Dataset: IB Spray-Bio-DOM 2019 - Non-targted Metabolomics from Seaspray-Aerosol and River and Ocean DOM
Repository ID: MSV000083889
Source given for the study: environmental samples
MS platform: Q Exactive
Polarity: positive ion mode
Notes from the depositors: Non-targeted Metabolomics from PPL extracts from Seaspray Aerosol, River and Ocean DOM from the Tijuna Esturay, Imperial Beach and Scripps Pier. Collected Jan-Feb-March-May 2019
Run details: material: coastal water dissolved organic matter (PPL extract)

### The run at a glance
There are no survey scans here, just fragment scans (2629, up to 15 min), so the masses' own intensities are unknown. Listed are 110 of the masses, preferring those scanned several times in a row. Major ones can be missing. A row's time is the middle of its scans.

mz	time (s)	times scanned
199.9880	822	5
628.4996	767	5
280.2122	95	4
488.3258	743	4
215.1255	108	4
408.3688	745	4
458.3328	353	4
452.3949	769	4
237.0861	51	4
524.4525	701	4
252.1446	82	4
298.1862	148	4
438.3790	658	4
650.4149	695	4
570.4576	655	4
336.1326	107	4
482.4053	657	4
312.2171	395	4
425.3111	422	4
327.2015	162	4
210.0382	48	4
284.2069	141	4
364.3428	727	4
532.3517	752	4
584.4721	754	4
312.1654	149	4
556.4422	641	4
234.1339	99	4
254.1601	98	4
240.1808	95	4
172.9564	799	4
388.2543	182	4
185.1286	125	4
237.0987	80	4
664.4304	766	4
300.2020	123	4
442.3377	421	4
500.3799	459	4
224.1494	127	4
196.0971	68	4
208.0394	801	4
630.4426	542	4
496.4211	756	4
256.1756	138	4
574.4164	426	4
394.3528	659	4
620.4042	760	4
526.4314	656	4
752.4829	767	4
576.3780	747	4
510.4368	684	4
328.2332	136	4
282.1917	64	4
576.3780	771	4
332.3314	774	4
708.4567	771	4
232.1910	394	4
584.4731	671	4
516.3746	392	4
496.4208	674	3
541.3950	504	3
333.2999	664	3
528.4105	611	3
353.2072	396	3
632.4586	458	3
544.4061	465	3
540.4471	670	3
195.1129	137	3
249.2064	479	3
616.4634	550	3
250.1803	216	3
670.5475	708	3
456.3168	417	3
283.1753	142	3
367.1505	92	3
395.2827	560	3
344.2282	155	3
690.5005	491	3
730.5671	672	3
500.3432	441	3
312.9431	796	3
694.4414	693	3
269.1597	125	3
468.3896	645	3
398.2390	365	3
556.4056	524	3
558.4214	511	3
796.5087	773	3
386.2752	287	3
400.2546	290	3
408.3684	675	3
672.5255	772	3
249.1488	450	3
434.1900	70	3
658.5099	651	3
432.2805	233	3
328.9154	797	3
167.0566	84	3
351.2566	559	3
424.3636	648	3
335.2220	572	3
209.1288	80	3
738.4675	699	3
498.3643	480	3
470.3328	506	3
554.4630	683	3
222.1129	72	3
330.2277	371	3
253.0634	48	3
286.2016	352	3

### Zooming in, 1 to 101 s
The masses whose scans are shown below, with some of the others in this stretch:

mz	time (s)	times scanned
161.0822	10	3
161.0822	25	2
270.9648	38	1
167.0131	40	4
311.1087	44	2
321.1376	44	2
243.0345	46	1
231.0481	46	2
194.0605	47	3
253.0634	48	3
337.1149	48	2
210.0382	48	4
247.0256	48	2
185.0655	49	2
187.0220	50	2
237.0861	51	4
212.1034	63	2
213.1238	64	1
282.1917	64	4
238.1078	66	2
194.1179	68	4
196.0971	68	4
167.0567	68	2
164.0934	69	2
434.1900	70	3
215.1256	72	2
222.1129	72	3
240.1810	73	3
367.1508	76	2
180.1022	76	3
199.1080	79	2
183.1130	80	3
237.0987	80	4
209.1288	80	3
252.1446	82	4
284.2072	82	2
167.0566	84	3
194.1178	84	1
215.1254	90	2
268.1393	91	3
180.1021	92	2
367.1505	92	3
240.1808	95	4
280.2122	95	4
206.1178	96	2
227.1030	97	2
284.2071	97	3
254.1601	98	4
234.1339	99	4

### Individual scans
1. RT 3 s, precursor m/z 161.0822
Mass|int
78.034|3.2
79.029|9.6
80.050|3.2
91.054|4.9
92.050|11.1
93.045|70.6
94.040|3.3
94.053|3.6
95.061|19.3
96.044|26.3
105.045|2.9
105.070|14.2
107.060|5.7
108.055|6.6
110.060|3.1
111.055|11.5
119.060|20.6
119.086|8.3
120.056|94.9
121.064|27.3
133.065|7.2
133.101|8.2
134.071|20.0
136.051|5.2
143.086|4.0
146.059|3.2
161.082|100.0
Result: The ion is C8H9N4+.
Peaks: 79.029 C4H3N2+ loss of C4H6N2 | 92.050 C6H6N+ loss of C2H3N3 | 93.045 C5H5N2+ loss of C3H4N2 | 95.061 C5H7N2+ loss of C3H2N2 | 107.060 C6H7N2+ loss of C2H2N2 | 108.055 C5H6N3+ loss of C3H3N | 119.060 C7H7N2+ loss of CH2N2 | 120.056 C6H6N3+ loss of C2H3N | 121.064 C6H7N3+• | 134.071 C7H8N3+ loss of HCN | 161.082 C8H9N4+ precursor

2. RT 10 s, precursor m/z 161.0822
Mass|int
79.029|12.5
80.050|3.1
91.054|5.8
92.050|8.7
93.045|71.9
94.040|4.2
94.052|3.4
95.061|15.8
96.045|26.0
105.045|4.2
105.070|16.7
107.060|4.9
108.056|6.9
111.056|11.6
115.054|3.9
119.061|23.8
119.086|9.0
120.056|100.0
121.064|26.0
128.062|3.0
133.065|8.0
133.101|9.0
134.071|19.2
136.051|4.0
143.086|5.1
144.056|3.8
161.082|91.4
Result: The ion is C8H9N4+.
Peaks: 79.029 C4H3N2+ loss of C4H6N2 | 92.050 C6H6N+ loss of C2H3N3 | 93.045 C5H5N2+ loss of C3H4N2 | 94.040 C4H4N3+ loss of C4H5N | 95.061 C5H7N2+ loss of C3H2N2 | 105.045 C6H5N2+ loss of C2H4N2 | 107.060 C6H7N2+ loss of C2H2N2 | 108.056 C5H6N3+ loss of C3H3N | 119.061 C7H7N2+ loss of CH2N2 | 120.056 C6H6N3+ loss of C2H3N | 121.064 C6H7N3+• | 134.071 C7H8N3+ loss of HCN | 161.082 C8H9N4+ precursor

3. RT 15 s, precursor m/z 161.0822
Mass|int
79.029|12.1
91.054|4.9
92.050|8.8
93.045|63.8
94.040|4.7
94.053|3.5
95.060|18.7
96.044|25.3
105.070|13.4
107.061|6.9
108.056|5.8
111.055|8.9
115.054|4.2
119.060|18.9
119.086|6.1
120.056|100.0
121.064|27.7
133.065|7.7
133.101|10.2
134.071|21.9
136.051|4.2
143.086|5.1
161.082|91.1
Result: The ion is C8H9N4+.
Peaks: 79.029 C4H3N2+ loss of C4H6N2 | 92.050 C6H6N+ loss of C2H3N3 | 93.045 C5H5N2+ loss of C3H4N2 | 94.040 C4H4N3+ loss of C4H5N | 95.060 C5H7N2+ loss of C3H2N2 | 107.061 C6H7N2+ loss of C2H2N2 | 108.056 C5H6N3+ loss of C3H3N | 119.060 C7H7N2+ loss of CH2N2 | 120.056 C6H6N3+ loss of C2H3N | 121.064 C6H7N3+• | 134.071 C7H8N3+ loss of HCN | 161.082 C8H9N4+ precursor

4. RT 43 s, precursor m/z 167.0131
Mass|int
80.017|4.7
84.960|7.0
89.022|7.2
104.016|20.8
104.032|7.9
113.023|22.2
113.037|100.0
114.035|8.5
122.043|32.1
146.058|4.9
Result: Likely inorganic or metal-containing ion. A better scan would help confirm this.

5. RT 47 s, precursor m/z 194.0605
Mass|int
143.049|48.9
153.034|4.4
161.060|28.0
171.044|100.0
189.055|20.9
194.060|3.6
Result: Reads as calcium adduct ion (CaC7H12N3O+).

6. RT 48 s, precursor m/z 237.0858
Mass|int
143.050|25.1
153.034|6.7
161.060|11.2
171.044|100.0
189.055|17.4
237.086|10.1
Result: Reads as calcium adduct ion (CaC11H19NS+).

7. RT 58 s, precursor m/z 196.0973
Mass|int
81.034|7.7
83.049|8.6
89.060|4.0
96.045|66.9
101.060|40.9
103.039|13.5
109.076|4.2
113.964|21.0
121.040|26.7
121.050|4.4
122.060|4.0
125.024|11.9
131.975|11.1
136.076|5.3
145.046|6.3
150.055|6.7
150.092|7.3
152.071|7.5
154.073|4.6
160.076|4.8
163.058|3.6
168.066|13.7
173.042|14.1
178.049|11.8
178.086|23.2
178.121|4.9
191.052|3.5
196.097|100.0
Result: The ion is C10H14NO3+.
Structure candidates for C10H13NO3 [M+H]+, most likely first: CC(CN=Cc1ccco1)CC(=O)O (in silico): 0.10 | CC(CCN=Cc1ccco1)C(=O)O (in silico): 0.04 | not listed: 0.86
Peaks: 81.034 C5H5O+ | 83.049 C5H7O+ | 89.060 C4H9O2+ | 96.045 C5H6NO+ | 101.060 C5H9O2+ loss of C5H5NO | 103.039 C4H7O3+ loss of C6H7N | 122.060 C7H8NO+ loss of C3H6O2 | 125.024 C6H5O3+ loss of C4H9N | 136.076 C8H10NO+ loss of C2H4O2 | 150.055 C8H8NO2+ loss of C2H6O | 150.092 C9H12NO+ loss of CH2O2 | 152.071 C8H10NO2+ loss of C2H4O | 160.076 C10H10NO+ loss of 2 H2O | 168.066 C8H10NO3+ loss of C2H4 | 178.086 C10H12NO2+ loss of H2O | 196.097 C10H14NO3+ precursor

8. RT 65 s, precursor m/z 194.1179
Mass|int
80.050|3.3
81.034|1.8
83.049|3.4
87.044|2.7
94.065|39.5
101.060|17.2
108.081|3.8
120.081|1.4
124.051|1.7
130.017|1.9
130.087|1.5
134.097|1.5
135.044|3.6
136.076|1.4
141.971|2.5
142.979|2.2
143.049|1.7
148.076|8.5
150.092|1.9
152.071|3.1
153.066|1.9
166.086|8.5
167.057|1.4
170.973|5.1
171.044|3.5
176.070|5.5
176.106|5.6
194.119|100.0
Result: The ion is C11H16NO2+.
Peaks: 80.050 C5H6N+ | 81.034 C5H5O+ | 83.049 C5H7O+ | 87.044 C4H7O2+ | 94.065 C6H8N+ | 101.060 C5H9O2+ loss of C6H7N | 108.081 C7H10N+ loss of C4H6O2 | 135.044 C8H7O2+ loss of C3H9N | 148.076 C9H10NO+ loss of C2H6O | 150.092 C9H12NO+ loss of C2H4O | 152.071 C8H10NO2+ loss of C3H6 | 166.086 C9H12NO2+ loss of C2H4 | 176.106 C11H14NO+ loss of H2O | 194.119 C11H16NO2+ precursor

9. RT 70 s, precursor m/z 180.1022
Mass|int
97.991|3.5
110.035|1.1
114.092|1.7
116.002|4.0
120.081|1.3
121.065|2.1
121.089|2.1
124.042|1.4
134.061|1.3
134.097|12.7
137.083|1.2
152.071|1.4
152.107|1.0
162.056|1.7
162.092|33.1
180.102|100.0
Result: C10H14NO2+; most likely C10H13NO2 as [M+H]+. No structure assigned.
Structure candidates for C10H13NO2 [M+H]+, most likely first: fusaric acid, CCCCc1ccc(C(=O)O)nc1: 0.20 | 3-(5-ethyl-2-pyridinyl)propanoic acid, CCc1ccc(CCC(=O)O)nc1: 0.04 | not listed: 0.76
Peaks: 114.092 C6H12NO+ loss of C4H2O | 121.065 C8H9O+ loss of C2H5NO | 134.097 C9H12N+ loss of CH2O2 | 152.071 C8H10NO2+ loss of C2H4 | 162.092 C10H12NO+ loss of H2O | 180.102 C10H14NO2+ precursor

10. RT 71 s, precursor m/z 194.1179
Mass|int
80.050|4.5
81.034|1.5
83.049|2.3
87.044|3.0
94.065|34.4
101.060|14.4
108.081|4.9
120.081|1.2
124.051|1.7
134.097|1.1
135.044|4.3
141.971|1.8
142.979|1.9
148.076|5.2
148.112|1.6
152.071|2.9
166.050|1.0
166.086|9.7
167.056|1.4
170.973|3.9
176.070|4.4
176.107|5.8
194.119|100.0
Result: The ion is C11H16NO2+.
Peaks: 80.050 C5H6N+ | 81.034 C5H5O+ | 83.049 C5H7O+ | 87.044 C4H7O2+ | 94.065 C6H8N+ | 101.060 C5H9O2+ loss of C6H7N | 108.081 C7H10N+ loss of C4H6O2 | 135.044 C8H7O2+ loss of C3H9N | 148.076 C9H10NO+ loss of C2H6O | 148.112 C10H14N+ loss of CH2O2 | 152.071 C8H10NO2+ loss of C3H6 | 166.086 C9H12NO2+ loss of C2H4 | 176.107 C11H14NO+ loss of H2O | 194.119 C11H16NO2+ precursor

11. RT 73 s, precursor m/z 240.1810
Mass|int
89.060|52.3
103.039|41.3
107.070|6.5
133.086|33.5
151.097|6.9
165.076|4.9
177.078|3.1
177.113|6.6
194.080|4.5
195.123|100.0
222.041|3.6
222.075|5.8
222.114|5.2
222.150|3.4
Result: C10H26NO5+; most likely C10H22O5 as [M+NH4]+. No structure assigned. Likely class: Organooxygen compounds.
Structure candidates for C10H22O5 [M+NH4]+, most likely first: 3,6,9,12-Tetraoxatetradecan-1-ol, CCOCCOCCOCCOCCO: 0.43 | not listed: 0.57
Peaks: 89.060 C4H9O2+ | 103.039 C4H7O3+ | 107.070 C4H11O3+ | 151.097 C6H15O4+ loss of C4H11NO | 177.113 C8H17O4+ | 195.123 C8H19O5+ loss of C2H7N

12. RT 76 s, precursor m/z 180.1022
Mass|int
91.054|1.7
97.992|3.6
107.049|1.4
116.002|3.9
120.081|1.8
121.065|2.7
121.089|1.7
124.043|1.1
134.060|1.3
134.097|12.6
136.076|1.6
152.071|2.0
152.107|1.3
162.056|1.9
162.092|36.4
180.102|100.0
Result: C10H14NO2+; most likely C10H13NO2 as [M+H]+. No structure assigned.
Structure candidates for C10H13NO2 [M+H]+, most likely first: fusaric acid, CCCCc1ccc(C(=O)O)nc1: 0.20 | 3-(5-ethyl-2-pyridinyl)propanoic acid, CCc1ccc(CCC(=O)O)nc1: 0.04 | not listed: 0.76
Peaks: 91.054 C7H7+ loss of C3H7NO2 | 120.081 C8H10N+ loss of C2H4O2 | 121.065 C8H9O+ loss of C2H5NO | 134.097 C9H12N+ loss of CH2O2 | 136.076 C8H10NO+ loss of C2H4O | 152.071 C8H10NO2+ loss of C2H4 | 162.092 C10H12NO+ loss of H2O | 180.102 C10H14NO2+ precursor

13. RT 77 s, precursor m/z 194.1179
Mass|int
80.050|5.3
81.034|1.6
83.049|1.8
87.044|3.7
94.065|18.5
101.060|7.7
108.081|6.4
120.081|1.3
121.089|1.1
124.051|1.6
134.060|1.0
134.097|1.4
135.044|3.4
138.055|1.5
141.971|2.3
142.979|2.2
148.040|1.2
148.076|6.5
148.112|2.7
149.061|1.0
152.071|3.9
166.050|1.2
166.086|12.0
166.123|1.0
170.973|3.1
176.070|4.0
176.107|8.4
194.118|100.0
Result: The ion is C11H16NO2+.
Peaks: 80.050 C5H6N+ | 81.034 C5H5O+ | 83.049 C5H7O+ | 87.044 C4H7O2+ | 94.065 C6H8N+ | 101.060 C5H9O2+ loss of C6H7N | 108.081 C7H10N+ loss of C4H6O2 | 120.081 C8H10N+ loss of C3H6O2 | 134.060 C8H8NO+ loss of C3H8O | 134.097 C9H12N+ loss of C2H4O2 | 135.044 C8H7O2+ loss of C3H9N | 138.055 C7H8NO2+ loss of C4H8 | 148.076 C9H10NO+ loss of C2H6O | 148.112 C10H14N+ loss of CH2O2 | 149.061 C9H9O2+ loss of C2H7N | 152.071 C8H10NO2+ loss of C3H6 | 166.086 C9H12NO2+ loss of C2H4 | 166.123 C10H16NO+ loss of CO | 176.107 C11H14NO+ loss of H2O | 194.118 C11H16NO2+ precursor

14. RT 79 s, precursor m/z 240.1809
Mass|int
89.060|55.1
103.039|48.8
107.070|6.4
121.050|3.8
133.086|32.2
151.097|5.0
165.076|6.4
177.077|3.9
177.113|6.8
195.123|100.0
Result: C10H26NO5+; most likely C10H22O5 as [M+NH4]+. No structure assigned. Likely class: Organooxygen compounds.
Structure candidates for C10H22O5 [M+NH4]+, most likely first: 3,6,9,12-Tetraoxatetradecan-1-ol, CCOCCOCCOCCOCCO: 0.43 | not listed: 0.57
Peaks: 89.060 C4H9O2+ | 103.039 C4H7O3+ | 107.070 C4H11O3+ | 151.097 C6H15O4+ loss of C4H11NO | 177.113 C8H17O4+ | 195.123 C8H19O5+ loss of C2H7N

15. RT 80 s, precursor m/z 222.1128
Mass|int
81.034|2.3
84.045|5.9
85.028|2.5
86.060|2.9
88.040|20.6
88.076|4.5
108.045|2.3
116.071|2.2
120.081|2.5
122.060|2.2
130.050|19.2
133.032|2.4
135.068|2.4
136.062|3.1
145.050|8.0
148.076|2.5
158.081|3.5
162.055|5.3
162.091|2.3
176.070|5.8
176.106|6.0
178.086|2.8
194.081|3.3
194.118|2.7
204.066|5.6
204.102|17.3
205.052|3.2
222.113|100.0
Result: The ion is C12H16NO3+.
Peaks: 81.034 C5H5O+ | 84.045 C4H6NO+ | 85.028 C4H5O2+ | 86.060 C4H8NO+ | 88.040 C3H6NO2+ | 88.076 C4H10NO+ | 108.045 C6H6NO+ | 116.071 C5H10NO2+ | 120.081 C8H10N+ | 122.060 C7H8NO+ | 130.050 C5H8NO3+ loss of C7H8 | 135.068 C8H9NO+• | 148.076 C9H10NO+ loss of C3H6O2 | 158.081 C7H12NO3+ loss of C5H4 | 162.055 C9H8NO2+ loss of C3H8O | 162.091 C10H12NO+ loss of C2H4O2 | 176.070 C10H10NO2+ loss of C2H6O | 178.086 C10H12NO2+ loss of C2H4O | 194.081 C10H12NO3+ loss of C2H4 | 194.118 C11H16NO2+ loss of CO | 204.102 C12H14NO2+ loss of H2O | 222.113 C12H16NO3+ precursor

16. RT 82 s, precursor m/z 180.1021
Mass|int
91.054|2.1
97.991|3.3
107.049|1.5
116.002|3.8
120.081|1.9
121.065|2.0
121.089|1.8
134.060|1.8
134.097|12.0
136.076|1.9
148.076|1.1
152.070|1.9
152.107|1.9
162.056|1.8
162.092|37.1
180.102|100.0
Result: C10H14NO2+; most likely C10H13NO2 as [M+H]+. No structure assigned.
Structure candidates for C10H13NO2 [M+H]+, most likely first: fusaric acid, CCCCc1ccc(C(=O)O)nc1: 0.20 | 3-(5-ethyl-2-pyridinyl)propanoic acid, CCc1ccc(CCC(=O)O)nc1: 0.04 | not listed: 0.76
Peaks: 91.054 C7H7+ loss of C3H7NO2 | 120.081 C8H10N+ loss of C2H4O2 | 121.065 C8H9O+ loss of C2H5NO | 134.060 C8H8NO+ loss of C2H6O | 134.097 C9H12N+ loss of CH2O2 | 136.076 C8H10NO+ loss of C2H4O | 152.070 C8H10NO2+ loss of C2H4 | 152.107 C9H14NO+ loss of CO | 162.092 C10H12NO+ loss of H2O | 180.102 C10H14NO2+ precursor

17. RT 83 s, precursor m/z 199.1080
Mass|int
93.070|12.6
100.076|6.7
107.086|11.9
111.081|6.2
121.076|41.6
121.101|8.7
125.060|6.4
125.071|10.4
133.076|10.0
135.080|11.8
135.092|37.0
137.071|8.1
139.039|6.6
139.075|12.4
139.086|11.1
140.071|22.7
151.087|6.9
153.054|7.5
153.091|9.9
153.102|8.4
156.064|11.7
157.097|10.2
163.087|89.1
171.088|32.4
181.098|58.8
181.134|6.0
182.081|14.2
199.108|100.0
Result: C9H15N2O3+; most likely C9H14N2O3 as [M+H]+. No structure assigned.
Structure candidates for C9H14N2O3 [M+H]+, most likely first: 2-Methyl-3-(2',3',4'-trihydroxybutyl)pyrazine, Cc1nccnc1CC(O)C(O)CO: 0.26 | 4-(6-methylpyrazin-2-yl)butane-1,2,3-triol, Cc1cncc(CC(O)C(O)CO)n1: 0.13 | not listed: 0.61
Peaks: 93.070 C7H9+ | 100.076 C5H10NO+ loss of C4H5NO2 | 107.086 C8H11+ loss of CH4N2O3 | 111.081 C7H11O+ loss of C2H4N2O2 | 121.076 C7H9N2+ loss of C2H6O3 | 125.060 C7H9O2+ loss of C2H6N2O | 125.071 C6H9N2O+ loss of C3H6O2 | 135.092 C8H11N2+ loss of CH2O2 + H2O | 137.071 C7H9N2O+ loss of C2H6O2 | 139.039 C7H7O3+ loss of C2H8N2 | 139.075 C8H11O2+ loss of CH4N2O | 139.086 C7H11N2O+ loss of C2H4O2 | 140.071 C7H10NO2+ loss of C2H5NO | 151.087 C8H11N2O+ loss of CH4O2 | 153.054 C8H9O3+ loss of CH6N2 | 153.102 C8H13N2O+ loss of CH2O2 | 157.097 C7H13N2O2+ loss of C2H2O | 163.087 C9H11N2O+ loss of 2 H2O | 181.098 C9H13N2O2+ loss of H2O | 182.081 C9H12NO3+ loss of NH3 | 199.108 C9H15N2O3+ precursor

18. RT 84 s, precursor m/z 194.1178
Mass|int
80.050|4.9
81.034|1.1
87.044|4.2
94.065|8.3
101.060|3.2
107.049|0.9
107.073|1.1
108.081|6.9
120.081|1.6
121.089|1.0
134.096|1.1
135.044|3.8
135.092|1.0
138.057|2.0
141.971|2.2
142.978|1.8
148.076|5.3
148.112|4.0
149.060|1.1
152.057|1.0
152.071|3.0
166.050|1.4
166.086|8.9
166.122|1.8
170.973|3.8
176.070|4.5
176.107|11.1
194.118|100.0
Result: The ion is C11H16NO2+.
Peaks: 80.050 C5H6N+ | 81.034 C5H5O+ | 87.044 C4H7O2+ | 94.065 C6H8N+ | 101.060 C5H9O2+ loss of C6H7N | 107.049 C7H7O+ loss of C4H9NO | 108.081 C7H10N+ loss of C4H6O2 | 120.081 C8H10N+ loss of C3H6O2 | 134.096 C9H12N+ loss of C2H4O2 | 135.044 C8H7O2+ loss of C3H9N | 148.076 C9H10NO+ loss of C2H6O | 148.112 C10H14N+ loss of CH2O2 | 149.060 C9H9O2+ loss of C2H7N | 152.071 C8H10NO2+ loss of C3H6 | 166.086 C9H12NO2+ loss of C2H4 | 166.122 C10H16NO+ loss of CO | 176.107 C11H14NO+ loss of H2O | 194.118 C11H16NO2+ precursor

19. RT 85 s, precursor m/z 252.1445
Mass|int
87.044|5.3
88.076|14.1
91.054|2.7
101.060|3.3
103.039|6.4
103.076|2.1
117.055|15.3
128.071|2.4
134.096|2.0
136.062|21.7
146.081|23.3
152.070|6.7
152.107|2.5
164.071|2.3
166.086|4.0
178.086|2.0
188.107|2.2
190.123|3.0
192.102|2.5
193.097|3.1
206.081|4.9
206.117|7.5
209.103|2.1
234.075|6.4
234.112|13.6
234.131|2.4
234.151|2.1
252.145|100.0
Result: The ion is C10H22NO6+. This ion alone may not settle the call.
Peaks: 87.044 C4H7O2+ | 88.076 C4H10NO+ | 91.054 C7H7+ | 101.060 C5H9O2+ | 103.039 C4H7O3+ | 103.076 C5H11O2+ | 117.055 C5H9O3+ | 128.071 C6H10NO2+ | 134.096 C9H12N+ | 146.081 C6H12NO3+ | 152.070 C8H10NO2+ | 152.107 C9H14NO+ | 164.071 C9H10NO2+ | 166.086 C9H12NO2+ | 209.103 C8H17O6+ loss of C2H5N | 252.145 C10H22NO6+ precursor

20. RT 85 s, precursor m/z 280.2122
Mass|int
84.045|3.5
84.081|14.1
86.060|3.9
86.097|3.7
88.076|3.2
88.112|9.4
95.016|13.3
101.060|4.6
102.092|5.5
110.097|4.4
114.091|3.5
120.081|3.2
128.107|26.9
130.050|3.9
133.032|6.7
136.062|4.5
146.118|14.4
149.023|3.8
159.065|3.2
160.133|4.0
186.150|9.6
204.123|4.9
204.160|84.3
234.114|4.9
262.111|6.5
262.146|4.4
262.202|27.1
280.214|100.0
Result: C13H30NO5+; most likely C13H29NO5 as [M+H]+. No structure assigned.
Peaks: 84.045 C4H6NO+ | 84.081 C5H10N+ | 86.060 C4H8NO+ | 86.097 C5H12N+ | 88.112 C5H14N+ | 101.060 C5H9O2+ | 102.092 C5H12NO+ | 110.097 C7H12N+ | 114.091 C6H12NO+ | 128.107 C7H14NO+ | 130.050 C5H8NO3+ | 146.118 C7H16NO2+ | 160.133 C8H18NO2+ | 186.150 C10H20NO2+ | 204.160 C10H22NO3+ loss of C3H8O2 | 262.202 C13H28NO4+ loss of H2O | 280.214 C13H30NO5+ precursor

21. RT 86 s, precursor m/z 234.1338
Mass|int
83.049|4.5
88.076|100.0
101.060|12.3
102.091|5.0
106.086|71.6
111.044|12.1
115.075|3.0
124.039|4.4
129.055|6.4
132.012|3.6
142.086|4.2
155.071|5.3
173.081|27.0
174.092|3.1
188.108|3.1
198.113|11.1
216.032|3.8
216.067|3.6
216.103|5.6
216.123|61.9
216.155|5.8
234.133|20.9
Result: C10H20NO5+; most likely C10H19NO5 as [M+H]+. No structure assigned.
Structure candidates for C10H19NO5 [M+H]+, most likely first: O=C(O)CCCCC(=O)OCCNCCO (in silico): 0.08 | 6-[bis(2-hydroxyethyl)amino]-6-oxohexanoic acid, O=C(O)CCCCC(=O)N(CCO)CCO (in silico): 0.04 | not listed: 0.88
Peaks: 83.049 C5H7O+ | 88.076 C4H10NO+ | 101.060 C5H9O2+ | 102.091 C5H12NO+ | 106.086 C4H12NO2+ | 111.044 C6H7O2+ | 124.039 C6H6NO2+ | 129.055 C6H9O3+ | 142.086 C7H12NO2+ loss of C3H8O3 | 155.071 C8H11O3+ | 173.081 C8H13O4+ loss of C2H7NO | 198.113 C10H16NO3+ loss of 2 H2O | 216.123 C10H18NO4+ loss of H2O | 234.133 C10H20NO5+ precursor

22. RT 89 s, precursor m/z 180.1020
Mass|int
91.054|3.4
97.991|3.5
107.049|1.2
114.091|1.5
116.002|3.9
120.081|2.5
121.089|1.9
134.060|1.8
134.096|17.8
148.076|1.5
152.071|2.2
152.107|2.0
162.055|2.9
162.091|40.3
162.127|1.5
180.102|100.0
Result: C10H14NO2+; most likely C10H13NO2 as [M+H]+. No structure assigned.
Structure candidates for C10H13NO2 [M+H]+, most likely first: fusaric acid, CCCCc1ccc(C(=O)O)nc1: 0.20 | 3-(5-ethyl-2-pyridinyl)propanoic acid, CCc1ccc(CCC(=O)O)nc1: 0.04 | not listed: 0.76
Peaks: 91.054 C7H7+ loss of C3H7NO2 | 120.081 C8H10N+ loss of C2H4O2 | 134.060 C8H8NO+ loss of C2H6O | 134.096 C9H12N+ loss of CH2O2 | 152.071 C8H10NO2+ loss of C2H4 | 152.107 C9H14NO+ loss of CO | 162.091 C10H12NO+ loss of H2O | 180.102 C10H14NO2+ precursor

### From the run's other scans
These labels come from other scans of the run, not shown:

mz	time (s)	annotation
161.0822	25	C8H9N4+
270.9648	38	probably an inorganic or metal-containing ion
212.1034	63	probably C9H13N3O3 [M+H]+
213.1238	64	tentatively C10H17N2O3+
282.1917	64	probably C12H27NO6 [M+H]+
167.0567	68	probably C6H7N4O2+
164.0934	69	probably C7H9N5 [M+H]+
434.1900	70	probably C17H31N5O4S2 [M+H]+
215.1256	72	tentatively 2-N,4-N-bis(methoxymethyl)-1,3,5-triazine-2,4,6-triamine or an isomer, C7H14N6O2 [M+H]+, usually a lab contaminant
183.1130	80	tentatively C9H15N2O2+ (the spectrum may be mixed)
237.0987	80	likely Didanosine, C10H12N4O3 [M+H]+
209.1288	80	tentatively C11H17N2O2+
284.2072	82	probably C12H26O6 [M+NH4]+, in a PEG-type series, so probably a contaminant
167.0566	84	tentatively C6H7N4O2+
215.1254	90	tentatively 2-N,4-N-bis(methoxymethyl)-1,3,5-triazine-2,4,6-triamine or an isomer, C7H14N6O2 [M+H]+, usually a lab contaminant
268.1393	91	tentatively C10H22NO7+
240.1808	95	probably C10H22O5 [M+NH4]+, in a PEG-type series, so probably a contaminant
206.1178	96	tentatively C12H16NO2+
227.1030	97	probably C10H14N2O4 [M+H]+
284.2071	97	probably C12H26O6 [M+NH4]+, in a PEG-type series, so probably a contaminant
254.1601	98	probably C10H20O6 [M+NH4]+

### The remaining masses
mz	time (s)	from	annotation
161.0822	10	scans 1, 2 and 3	C8H9N4+
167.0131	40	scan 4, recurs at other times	probably an inorganic or metal-containing ion (perhaps background, or a peak's tail)
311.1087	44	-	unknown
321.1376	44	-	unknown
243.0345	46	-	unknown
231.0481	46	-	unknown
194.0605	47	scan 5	probably a calcium adduct ion
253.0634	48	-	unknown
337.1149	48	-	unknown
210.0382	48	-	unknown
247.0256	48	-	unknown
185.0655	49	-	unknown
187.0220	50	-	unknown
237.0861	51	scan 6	probably a calcium adduct ion
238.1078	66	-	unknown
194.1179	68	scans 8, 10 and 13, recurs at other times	C11H16NO2+ (perhaps background, or a peak's tail)
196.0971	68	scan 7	C10H14NO3+
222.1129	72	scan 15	C12H16NO3+
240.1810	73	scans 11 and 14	probably C10H22O5 [M+NH4]+, in a PEG-type series, so probably a contaminant
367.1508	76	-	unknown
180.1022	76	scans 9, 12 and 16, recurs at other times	probably C10H13NO2 [M+H]+ (perhaps background, or a peak's tail)
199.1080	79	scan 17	probably C9H14N2O3 [M+H]+
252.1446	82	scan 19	probably C10H22NO6+
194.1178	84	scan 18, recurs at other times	C11H16NO2+ (perhaps background, or a peak's tail)
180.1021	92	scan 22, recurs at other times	probably C10H13NO2 [M+H]+ (perhaps background, or a peak's tail)
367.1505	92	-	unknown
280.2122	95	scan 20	probably C13H29NO5 [M+H]+
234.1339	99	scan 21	probably C10H19NO5 [M+H]+